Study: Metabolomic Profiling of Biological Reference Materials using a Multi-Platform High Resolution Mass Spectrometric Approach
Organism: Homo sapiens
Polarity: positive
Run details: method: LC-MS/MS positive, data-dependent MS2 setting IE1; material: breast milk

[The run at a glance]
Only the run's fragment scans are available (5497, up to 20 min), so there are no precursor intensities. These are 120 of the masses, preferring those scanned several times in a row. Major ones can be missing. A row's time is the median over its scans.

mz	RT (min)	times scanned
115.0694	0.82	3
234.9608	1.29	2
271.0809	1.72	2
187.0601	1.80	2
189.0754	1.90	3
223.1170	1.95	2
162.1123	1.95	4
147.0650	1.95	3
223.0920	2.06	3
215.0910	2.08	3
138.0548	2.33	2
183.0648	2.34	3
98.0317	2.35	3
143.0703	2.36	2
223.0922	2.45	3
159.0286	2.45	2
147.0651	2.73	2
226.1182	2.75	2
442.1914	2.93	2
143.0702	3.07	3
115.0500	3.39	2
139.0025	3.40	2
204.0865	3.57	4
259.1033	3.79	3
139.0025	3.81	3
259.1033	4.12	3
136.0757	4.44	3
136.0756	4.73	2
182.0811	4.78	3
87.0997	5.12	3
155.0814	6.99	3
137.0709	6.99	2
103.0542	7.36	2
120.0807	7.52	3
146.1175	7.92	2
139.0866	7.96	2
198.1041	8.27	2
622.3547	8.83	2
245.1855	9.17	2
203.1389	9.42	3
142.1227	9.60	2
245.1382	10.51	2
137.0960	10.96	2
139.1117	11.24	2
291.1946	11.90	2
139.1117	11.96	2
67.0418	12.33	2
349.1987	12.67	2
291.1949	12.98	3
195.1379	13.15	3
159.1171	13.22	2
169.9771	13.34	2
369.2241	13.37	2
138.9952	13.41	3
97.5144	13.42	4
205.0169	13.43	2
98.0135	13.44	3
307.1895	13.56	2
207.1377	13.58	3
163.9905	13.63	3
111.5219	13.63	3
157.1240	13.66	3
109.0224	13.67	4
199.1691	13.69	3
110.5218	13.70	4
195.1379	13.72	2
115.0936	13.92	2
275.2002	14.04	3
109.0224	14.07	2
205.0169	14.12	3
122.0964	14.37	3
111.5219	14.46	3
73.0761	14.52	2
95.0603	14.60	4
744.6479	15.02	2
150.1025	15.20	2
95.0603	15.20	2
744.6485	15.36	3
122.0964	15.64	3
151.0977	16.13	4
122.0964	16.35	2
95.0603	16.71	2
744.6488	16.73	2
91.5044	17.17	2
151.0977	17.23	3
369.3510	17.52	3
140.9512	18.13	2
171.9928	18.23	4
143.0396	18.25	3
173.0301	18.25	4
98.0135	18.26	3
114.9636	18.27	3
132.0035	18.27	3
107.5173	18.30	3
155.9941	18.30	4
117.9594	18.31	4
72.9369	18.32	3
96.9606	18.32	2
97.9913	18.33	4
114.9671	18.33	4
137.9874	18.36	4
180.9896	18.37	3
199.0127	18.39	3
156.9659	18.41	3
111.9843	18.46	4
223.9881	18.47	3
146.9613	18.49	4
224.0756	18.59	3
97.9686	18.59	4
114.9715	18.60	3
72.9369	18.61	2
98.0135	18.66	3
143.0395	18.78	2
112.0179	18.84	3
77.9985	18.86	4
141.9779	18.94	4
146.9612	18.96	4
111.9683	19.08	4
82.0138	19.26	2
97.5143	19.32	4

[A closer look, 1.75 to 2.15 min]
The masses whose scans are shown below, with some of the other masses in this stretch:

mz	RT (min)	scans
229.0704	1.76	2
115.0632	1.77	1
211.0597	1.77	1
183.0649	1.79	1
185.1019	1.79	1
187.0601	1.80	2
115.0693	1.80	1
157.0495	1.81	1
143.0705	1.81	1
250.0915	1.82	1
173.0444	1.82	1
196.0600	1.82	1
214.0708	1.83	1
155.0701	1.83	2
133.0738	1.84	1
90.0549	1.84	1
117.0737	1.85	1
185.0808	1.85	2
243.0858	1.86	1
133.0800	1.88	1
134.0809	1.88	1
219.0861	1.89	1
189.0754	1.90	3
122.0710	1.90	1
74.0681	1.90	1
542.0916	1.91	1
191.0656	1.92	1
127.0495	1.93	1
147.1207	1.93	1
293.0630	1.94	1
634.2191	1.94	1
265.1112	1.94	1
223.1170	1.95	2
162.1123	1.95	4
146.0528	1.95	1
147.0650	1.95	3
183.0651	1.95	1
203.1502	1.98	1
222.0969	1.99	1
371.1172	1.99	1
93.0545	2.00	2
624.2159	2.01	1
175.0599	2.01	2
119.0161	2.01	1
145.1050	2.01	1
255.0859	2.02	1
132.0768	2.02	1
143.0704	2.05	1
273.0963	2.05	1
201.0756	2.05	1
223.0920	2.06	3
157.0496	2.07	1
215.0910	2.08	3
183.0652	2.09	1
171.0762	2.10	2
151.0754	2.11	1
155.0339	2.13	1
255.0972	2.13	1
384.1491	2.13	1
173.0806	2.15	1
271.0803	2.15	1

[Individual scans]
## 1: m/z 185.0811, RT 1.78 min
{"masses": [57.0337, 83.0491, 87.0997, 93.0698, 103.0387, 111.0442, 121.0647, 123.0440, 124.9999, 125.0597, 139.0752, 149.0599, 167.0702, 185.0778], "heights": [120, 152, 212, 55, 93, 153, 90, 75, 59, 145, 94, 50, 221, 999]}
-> Losses from the precursor: H2O to 167.0702, CH2O2 to 139.0752, C2H4O2 to 125.0597, CH2O2 + H2O to 121.0647. Fragments with one fitting formula: 125.0597 C7H9O2+, 123.0440 C7H7O2+, 121.0647 C8H9O+, 111.0442 C6H7O2+, 103.0387 C4H7O3+, 93.0698 C7H9+, 83.0491 C5H7O+, 57.0337 C3H5O+. Formula: undetermined. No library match.

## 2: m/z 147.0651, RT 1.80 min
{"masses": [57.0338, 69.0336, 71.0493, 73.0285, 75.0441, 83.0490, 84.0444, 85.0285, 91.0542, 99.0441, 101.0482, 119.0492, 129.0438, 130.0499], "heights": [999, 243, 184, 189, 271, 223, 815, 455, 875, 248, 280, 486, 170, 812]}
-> Composition C6H11O4+; not identified further.

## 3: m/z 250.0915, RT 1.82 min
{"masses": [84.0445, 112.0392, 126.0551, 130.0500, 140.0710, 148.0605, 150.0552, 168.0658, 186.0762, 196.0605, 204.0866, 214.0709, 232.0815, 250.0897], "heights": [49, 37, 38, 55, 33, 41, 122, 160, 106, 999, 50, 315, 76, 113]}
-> C9H16NO7+; most likely C9H15NO7 as [M+H]+. No structure assigned. (p = 0.94). Class: Carboxylic acids and derivatives.
Chance of each structure for C9H15NO7 [M+H]+:
  CC(O)C(NC(CCC(=O)O)C(=O)O)C(=O)O, p=0.25
  O=C(O)CCC(NCC(O)CC(=O)O)C(=O)O (in silico), p=0.12
  CC(N=CC1(O)OCC(O)C(O)C1O)C(=O)O, p=0.04
  something else, p=0.59
Fragment ions:
  84.0445 C4H6NO+
  130.0500 C5H8NO3+
  148.0605 C5H10NO4+
  150.0552 C8H8NO2+
  168.0658 C8H10NO3+
  186.0762 C8H12NO4+
  196.0605 C9H10NO4+
  204.0866 C8H14NO5+
  214.0709 C9H12NO5+
  232.0815 C9H14NO6+
  250.0897 C9H16NO7+ precursor

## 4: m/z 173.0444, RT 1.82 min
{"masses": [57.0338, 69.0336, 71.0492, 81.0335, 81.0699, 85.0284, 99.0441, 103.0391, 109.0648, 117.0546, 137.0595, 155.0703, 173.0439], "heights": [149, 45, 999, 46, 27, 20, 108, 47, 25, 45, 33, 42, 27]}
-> Composition C7H9O5+; not identified further. (p = 0.97).
Fragment ions:
  57.0338 C3H5O+
  69.0336 C4H5O+
  71.0492 C4H7O+
  81.0335 C5H5O+
  99.0441 C5H7O2+
  103.0391 C4H7O3+
  117.0546 C5H9O3+
  173.0439 C7H9O5+ precursor

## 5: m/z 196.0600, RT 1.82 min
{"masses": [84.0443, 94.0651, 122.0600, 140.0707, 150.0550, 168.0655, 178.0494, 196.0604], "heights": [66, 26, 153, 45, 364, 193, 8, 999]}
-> Composition C9H10NO4+; not identified further. (p = 1.00).
Fragment ions:
  84.0443 C4H6NO+
  94.0651 C6H8N+
  122.0600 C7H8NO+
  140.0707 C7H10NO2+
  150.0550 C8H8NO2+
  168.0655 C8H10NO3+
  196.0604 C9H10NO4+ precursor

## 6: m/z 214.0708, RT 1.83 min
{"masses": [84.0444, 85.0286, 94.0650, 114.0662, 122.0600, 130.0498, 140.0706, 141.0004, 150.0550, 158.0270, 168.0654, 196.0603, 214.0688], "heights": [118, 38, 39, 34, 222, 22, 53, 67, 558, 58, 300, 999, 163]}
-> Appears at about the same time as scan 3, and together they fit one molecule, C9H15NO7, as [M+H]+ there and [M+H-2H2O]+ here. That would make the ion C9H12NO5+.
Fragment ions:
  84.0444 C4H6NO+
  122.0600 C7H8NO+
  140.0706 C7H10NO2+
  150.0550 C8H8NO2+
  168.0654 C8H10NO3+
  196.0603 C9H10NO4+
  214.0688 C9H12NO5+ precursor

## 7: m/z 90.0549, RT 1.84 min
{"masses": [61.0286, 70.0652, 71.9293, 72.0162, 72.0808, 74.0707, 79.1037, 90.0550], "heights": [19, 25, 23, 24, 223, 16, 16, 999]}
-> Composition C3H8NO2+; not identified further.

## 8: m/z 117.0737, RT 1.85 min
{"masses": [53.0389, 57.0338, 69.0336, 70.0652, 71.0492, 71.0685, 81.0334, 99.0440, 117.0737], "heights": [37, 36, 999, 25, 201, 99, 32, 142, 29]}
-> Formula: undetermined. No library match.

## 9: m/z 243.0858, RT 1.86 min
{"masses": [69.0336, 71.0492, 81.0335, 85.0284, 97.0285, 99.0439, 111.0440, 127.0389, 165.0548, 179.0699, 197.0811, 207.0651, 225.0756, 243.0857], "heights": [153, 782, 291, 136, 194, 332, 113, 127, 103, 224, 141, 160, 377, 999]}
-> Composition C11H15O6+; not identified further. (p = 1.00).
Fragment ions:
  69.0336 C4H5O+
  71.0492 C4H7O+
  81.0335 C5H5O+
  85.0284 C4H5O2+
  97.0285 C5H5O2+
  99.0439 C5H7O2+
  111.0440 C6H7O2+
  127.0389 C6H7O3+
  165.0548 C9H9O3+
  179.0699 C10H11O3+
  197.0811 C10H13O4+
  207.0651 C11H11O4+
  225.0756 C11H13O5+
  243.0857 C11H15O6+ precursor

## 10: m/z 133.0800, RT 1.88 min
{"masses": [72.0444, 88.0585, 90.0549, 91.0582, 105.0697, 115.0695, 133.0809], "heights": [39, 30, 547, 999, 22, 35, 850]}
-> Composition C4H10N3O2+; not identified further. The selected precursor is its M+1 isotope peak.

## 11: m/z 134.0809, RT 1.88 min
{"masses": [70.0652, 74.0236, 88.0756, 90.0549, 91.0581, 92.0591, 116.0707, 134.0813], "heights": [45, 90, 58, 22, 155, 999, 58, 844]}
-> Composition C5H12NO3+; not identified further. A better scan would help confirm this. Much of the strong signal is not assigned to this ion.

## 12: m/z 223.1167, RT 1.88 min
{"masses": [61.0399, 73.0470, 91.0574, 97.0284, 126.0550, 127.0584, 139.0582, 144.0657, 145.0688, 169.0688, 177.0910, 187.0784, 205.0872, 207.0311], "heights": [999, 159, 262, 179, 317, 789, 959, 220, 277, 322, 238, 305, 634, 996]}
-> Reads as siloxane background ion. A better scan would help confirm this. (p = 0.93)

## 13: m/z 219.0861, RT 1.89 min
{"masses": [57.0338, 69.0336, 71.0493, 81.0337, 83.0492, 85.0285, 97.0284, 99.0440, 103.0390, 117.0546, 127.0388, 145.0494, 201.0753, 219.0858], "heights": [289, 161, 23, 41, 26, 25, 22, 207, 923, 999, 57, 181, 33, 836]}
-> C9H15O6+; most likely C9H14O6 as [M+H]+. No structure assigned. (p = 0.74).
Fragment ions:
  57.0338 C3H5O+
  69.0336 C4H5O+
  81.0337 C5H5O+
  99.0440 C5H7O2+
  103.0390 C4H7O3+
  117.0546 C5H9O3+
  127.0388 C6H7O3+
  145.0494 C6H9O4+
  219.0858 C9H15O6+ precursor

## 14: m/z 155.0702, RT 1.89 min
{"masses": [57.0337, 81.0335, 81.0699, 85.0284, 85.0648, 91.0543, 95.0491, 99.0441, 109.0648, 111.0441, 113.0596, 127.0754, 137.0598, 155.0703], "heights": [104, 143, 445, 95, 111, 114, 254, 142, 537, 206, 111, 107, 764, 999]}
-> Composition C8H11O3+; not identified further. (p = 1.00).
Fragment ions:
  57.0337 C3H5O+
  81.0335 C5H5O+
  81.0699 C6H9+
  85.0284 C4H5O2+
  85.0648 C5H9O+
  91.0543 C7H7+
  95.0491 C6H7O+
  99.0441 C5H7O2+
  109.0648 C7H9O+
  111.0441 C6H7O2+
  113.0596 C6H9O2+
  127.0754 C7H11O2+
  137.0598 C8H9O2+
  155.0703 C8H11O3+ precursor

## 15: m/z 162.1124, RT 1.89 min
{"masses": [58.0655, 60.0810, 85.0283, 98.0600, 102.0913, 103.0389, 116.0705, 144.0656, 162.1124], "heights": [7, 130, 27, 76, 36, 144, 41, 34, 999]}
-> Composition C7H16NO3+; not identified further. (p = 1.00).
Fragment ions:
  58.0655 C3H8N+
  60.0810 C3H10N+
  85.0283 C4H5O2+
  98.0600 C5H8NO+
  102.0913 C5H12NO+
  103.0389 C4H7O3+
  116.0705 C5H10NO2+
  162.1124 C7H16NO3+ precursor

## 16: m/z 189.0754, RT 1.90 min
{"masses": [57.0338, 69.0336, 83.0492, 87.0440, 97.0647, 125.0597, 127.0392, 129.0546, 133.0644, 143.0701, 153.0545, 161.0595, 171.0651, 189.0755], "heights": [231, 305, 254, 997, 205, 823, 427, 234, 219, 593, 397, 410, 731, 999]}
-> Composition C8H13O5+; not identified further. (p = 0.99).
Fragment ions:
  57.0338 C3H5O+
  69.0336 C4H5O+
  83.0492 C5H7O+
  87.0440 C4H7O2+
  97.0647 C6H9O+
  125.0597 C7H9O2+
  127.0392 C6H7O3+
  129.0546 C6H9O3+
  143.0701 C7H11O3+
  153.0545 C8H9O3+
  171.0651 C8H11O4+
  189.0755 C8H13O5+ precursor

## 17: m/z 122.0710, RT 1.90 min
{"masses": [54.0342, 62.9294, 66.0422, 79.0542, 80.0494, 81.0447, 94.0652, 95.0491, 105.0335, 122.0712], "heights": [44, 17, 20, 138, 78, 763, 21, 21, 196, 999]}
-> Composition C6H8N3+; not identified further. (p = 1.00).
Fragment ions:
  54.0342 C3H4N+
  80.0494 C5H6N+
  81.0447 C4H5N2+
  122.0712 C6H8N3+ precursor

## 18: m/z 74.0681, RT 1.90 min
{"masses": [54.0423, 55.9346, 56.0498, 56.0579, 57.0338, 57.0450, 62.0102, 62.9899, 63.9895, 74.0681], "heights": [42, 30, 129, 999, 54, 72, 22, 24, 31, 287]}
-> Composition C4H9O+; not identified further. The selected precursor is its M+1 isotope peak.

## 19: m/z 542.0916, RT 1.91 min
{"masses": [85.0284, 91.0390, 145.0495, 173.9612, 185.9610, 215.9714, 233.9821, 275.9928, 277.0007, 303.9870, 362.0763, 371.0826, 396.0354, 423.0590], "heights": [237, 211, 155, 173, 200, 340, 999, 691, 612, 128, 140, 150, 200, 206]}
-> Losses from the precursor: C6H10O4 to 396.0354. Fragments with one fitting formula: 145.0495 C6H9O4+, 91.0390 C3H7O3+, 85.0284 C4H5O2+. Formula: undetermined. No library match.

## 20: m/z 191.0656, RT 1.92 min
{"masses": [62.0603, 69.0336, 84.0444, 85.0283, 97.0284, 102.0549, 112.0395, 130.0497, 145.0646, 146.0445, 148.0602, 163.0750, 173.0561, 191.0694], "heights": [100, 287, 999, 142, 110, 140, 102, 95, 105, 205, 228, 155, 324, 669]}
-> Losses from the precursor: H2O to 173.0561, HNCO to 148.0602, CH3NO to 146.0445. Fragments with one fitting formula: 173.0561 C6H9N2O4+, 130.0497 C5H8NO3+, 112.0395 C5H6NO2+, 102.0549 C4H8NO2+, 85.0283 C4H5O2+, 84.0444 C4H6NO+, 62.0603 C2H8NO+. Often a marker: 84.0444 (glutamate or glutamine fragment); isomers are possible. Formula: undetermined. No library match.

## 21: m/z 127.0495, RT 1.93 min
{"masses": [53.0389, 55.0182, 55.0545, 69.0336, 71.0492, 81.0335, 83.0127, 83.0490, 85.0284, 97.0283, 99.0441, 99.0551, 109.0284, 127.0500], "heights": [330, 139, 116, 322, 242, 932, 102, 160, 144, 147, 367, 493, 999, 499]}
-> C5H7N2O2+; most likely C5H6N2O2 as [M+H]+. No structure assigned.

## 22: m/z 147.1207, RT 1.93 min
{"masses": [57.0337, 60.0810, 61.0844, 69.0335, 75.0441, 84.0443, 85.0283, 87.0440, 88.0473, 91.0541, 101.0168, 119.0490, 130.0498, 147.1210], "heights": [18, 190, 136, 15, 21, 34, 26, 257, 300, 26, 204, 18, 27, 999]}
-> Composition C7H16NO2+; not identified further. The selected precursor is its M+1 isotope peak.

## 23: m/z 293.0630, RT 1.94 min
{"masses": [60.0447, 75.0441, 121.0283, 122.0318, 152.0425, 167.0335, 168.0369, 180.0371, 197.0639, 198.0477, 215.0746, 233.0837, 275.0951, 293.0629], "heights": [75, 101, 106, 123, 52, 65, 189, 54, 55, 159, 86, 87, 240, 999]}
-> Best ion formula, uncertain: C12H14NaO7+. Another ion of the same compound would help confirm this.

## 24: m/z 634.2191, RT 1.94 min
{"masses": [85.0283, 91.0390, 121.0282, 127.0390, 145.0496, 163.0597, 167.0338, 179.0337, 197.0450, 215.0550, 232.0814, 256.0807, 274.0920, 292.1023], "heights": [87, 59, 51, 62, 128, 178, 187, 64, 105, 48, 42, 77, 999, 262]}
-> Glycan 3'-Sialyllactose, CC(=O)NC1C(O)CC(OC2C(O)C(CO)OC(OC3C(CO)OC(O)C(O)C3O)C2O)(C(=O)O)OC1C(O)C(O)CO or a close isomer (C23H39NO19, [M+H]+). (p = 0.99).
Chance of each structure for C23H39NO19 [M+H]+:
  Glycan 3'-Sialyllactose, CC(=O)NC1C(O)CC(OC2C(O)C(CO)OC(OC3C(CO)OC(O)C(O)C3O)C2O)(C(=O)O)OC1C(O)C(O)CO, p=0.14
  3'-Sialyllactose, CC(=O)NC1C(O)CC(OC2C(O)C(CO)OC(OC(C(O)CO)C(O)C(O)C=O)C2O)(C(=O)O)OC1C(O)C(O)CO, p=0.07
  Glycan 6'-Sialyllactose, CC(=O)NC1C(O)CC(OCC2OC(OC3C(CO)OC(O)C(O)C3O)C(O)C(O)C2O)(C(=O)O)OC1C(O)C(O)CO, p=0.06
  CC(=O)NC1C(O)CC(OC2C(O)C(CO)OC(OC3C(O)C(O)OC(CO)C3O)C2O)(C(=O)O)OC1C(O)C(O)CO, p=0.03
  CC(=O)NC1C(O)CC(OCC2OC(OC(C(O)CO)C(O)C(O)C=O)C(O)C(O)C2O)(C(=O)O)OC1C(O)C(O)CO, p=0.03
  something else, p=0.67
Fragment ions:
  85.0283 C4H5O2+
  91.0390 C3H7O3+
  121.0282 C7H5O2+
  127.0390 C6H7O3+
  145.0496 C6H9O4+
  163.0597 C6H11O5+
  167.0338 C8H7O4+
  179.0337 C9H7O4+
  197.0450 C9H9O5+
  215.0550 C9H11O6+
  232.0814 C9H14NO6+
  256.0807 C11H14NO6+
  274.0920 C11H16NO7+
  292.1023 C11H18NO8+

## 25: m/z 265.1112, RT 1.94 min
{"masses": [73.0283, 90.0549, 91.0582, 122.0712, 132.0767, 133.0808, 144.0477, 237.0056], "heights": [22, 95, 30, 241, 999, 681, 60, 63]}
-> Composition C12H17N4OS+; not identified further. A better scan would help confirm this.

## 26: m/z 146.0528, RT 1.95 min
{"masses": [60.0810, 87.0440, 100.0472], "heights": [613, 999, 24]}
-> Composition C6H9O4+; not identified further. The selected precursor is its M+1 isotope peak. (p = 0.97)

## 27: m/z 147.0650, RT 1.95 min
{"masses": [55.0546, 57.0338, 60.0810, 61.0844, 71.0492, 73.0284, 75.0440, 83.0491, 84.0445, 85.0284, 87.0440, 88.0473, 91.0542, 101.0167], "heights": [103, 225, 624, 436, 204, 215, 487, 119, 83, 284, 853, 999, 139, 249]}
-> C6H11O4+; most likely C6H10O4 as [M+H]+. No structure assigned. (p = 0.76).
Chance of each structure for C6H10O4 [M+H]+:
  Isosorbide, OC1COC2C(O)COC12, p=0.06
  acetyl 3-hydroxybutanoate, CC(=O)OC(=O)CC(C)O, p=0.04
  something else, p=0.90
Fragment ions:
  55.0546 C4H7+
  57.0338 C3H5O+
  71.0492 C4H7O+
  73.0284 C3H5O2+
  75.0440 C3H7O2+
  83.0491 C5H7O+
  85.0284 C4H5O2+
  87.0440 C4H7O2+

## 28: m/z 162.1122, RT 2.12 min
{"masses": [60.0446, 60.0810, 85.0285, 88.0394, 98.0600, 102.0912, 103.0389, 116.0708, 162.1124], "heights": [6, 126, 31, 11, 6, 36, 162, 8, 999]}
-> Composition C7H16NO3+; not identified further. (p = 1.00).
Fragment ions:
  60.0810 C3H10N+
  85.0285 C4H5O2+
  88.0394 C3H6NO2+
  102.0912 C5H12NO+
  103.0389 C4H7O3+
  116.0708 C5H10NO2+
  162.1124 C7H16NO3+ precursor

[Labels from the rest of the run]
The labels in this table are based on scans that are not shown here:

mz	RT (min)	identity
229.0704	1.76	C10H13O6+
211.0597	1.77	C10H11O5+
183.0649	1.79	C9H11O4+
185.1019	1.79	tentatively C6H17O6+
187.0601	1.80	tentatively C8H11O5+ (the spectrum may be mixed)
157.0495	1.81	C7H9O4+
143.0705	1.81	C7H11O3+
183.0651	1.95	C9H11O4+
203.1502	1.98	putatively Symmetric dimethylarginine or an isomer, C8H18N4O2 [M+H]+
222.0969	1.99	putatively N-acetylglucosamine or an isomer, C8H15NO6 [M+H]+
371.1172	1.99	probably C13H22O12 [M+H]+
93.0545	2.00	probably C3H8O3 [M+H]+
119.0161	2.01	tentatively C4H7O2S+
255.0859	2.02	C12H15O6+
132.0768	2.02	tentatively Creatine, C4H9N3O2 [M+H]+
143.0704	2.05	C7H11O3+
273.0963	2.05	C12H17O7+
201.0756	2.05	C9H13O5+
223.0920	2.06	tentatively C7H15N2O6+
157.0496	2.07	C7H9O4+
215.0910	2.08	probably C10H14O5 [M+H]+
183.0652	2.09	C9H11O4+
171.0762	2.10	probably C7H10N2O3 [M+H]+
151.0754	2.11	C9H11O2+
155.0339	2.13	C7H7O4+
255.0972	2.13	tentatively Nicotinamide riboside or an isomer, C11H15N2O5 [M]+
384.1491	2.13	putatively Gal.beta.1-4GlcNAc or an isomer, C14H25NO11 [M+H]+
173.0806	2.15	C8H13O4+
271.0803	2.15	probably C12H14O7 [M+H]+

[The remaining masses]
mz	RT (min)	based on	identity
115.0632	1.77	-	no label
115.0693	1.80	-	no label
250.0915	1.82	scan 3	probably C9H15NO7 [M+H]+
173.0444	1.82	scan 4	C7H9O5+
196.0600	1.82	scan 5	C9H10NO4+
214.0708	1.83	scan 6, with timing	probably [M+H-2H2O]+ of the molecule that gives 250.0915 (C9H15NO7)
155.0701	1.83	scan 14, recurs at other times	C8H11O3+ (perhaps background, or a peak's tail)
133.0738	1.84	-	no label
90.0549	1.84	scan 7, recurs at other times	probably C3H8NO2+ (perhaps background, or a peak's tail)
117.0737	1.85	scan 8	no label
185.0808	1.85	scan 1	no label
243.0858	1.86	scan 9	C11H15O6+
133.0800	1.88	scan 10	perhaps an isotope peak of C4H10N3O2+
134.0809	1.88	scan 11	probably C5H12NO3+ (the spectrum may be mixed)
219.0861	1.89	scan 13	probably C9H14O6 [M+H]+
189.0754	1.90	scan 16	C8H13O5+
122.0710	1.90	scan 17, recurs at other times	C6H8N3+ (perhaps background, or a peak's tail)
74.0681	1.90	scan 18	perhaps an isotope peak of C4H9O+
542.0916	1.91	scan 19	no label
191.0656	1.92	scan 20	no label
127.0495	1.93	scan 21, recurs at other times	probably C5H6N2O2 [M+H]+ (perhaps background, or a peak's tail)
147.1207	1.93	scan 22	perhaps an isotope peak of C7H16NO2+
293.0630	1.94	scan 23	tentatively C12H14NaO7+
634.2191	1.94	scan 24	Glycan 3'-Sialyllactose or an isomer, C23H39NO19 [M+H]+
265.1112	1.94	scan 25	probably C12H17N4OS+
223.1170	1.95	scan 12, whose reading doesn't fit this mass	no label
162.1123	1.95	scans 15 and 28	C7H16NO3+
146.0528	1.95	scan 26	perhaps an isotope peak of C6H9O4+
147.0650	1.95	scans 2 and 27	probably C6H10O4 [M+H]+
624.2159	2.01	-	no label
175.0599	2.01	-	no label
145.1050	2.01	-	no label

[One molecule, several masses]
- At 1.82 min, 2 masses probably come from one molecule, C9H15NO7: 250.0915 [M+H]+ and 214.0708 [M+H-2H2O]+.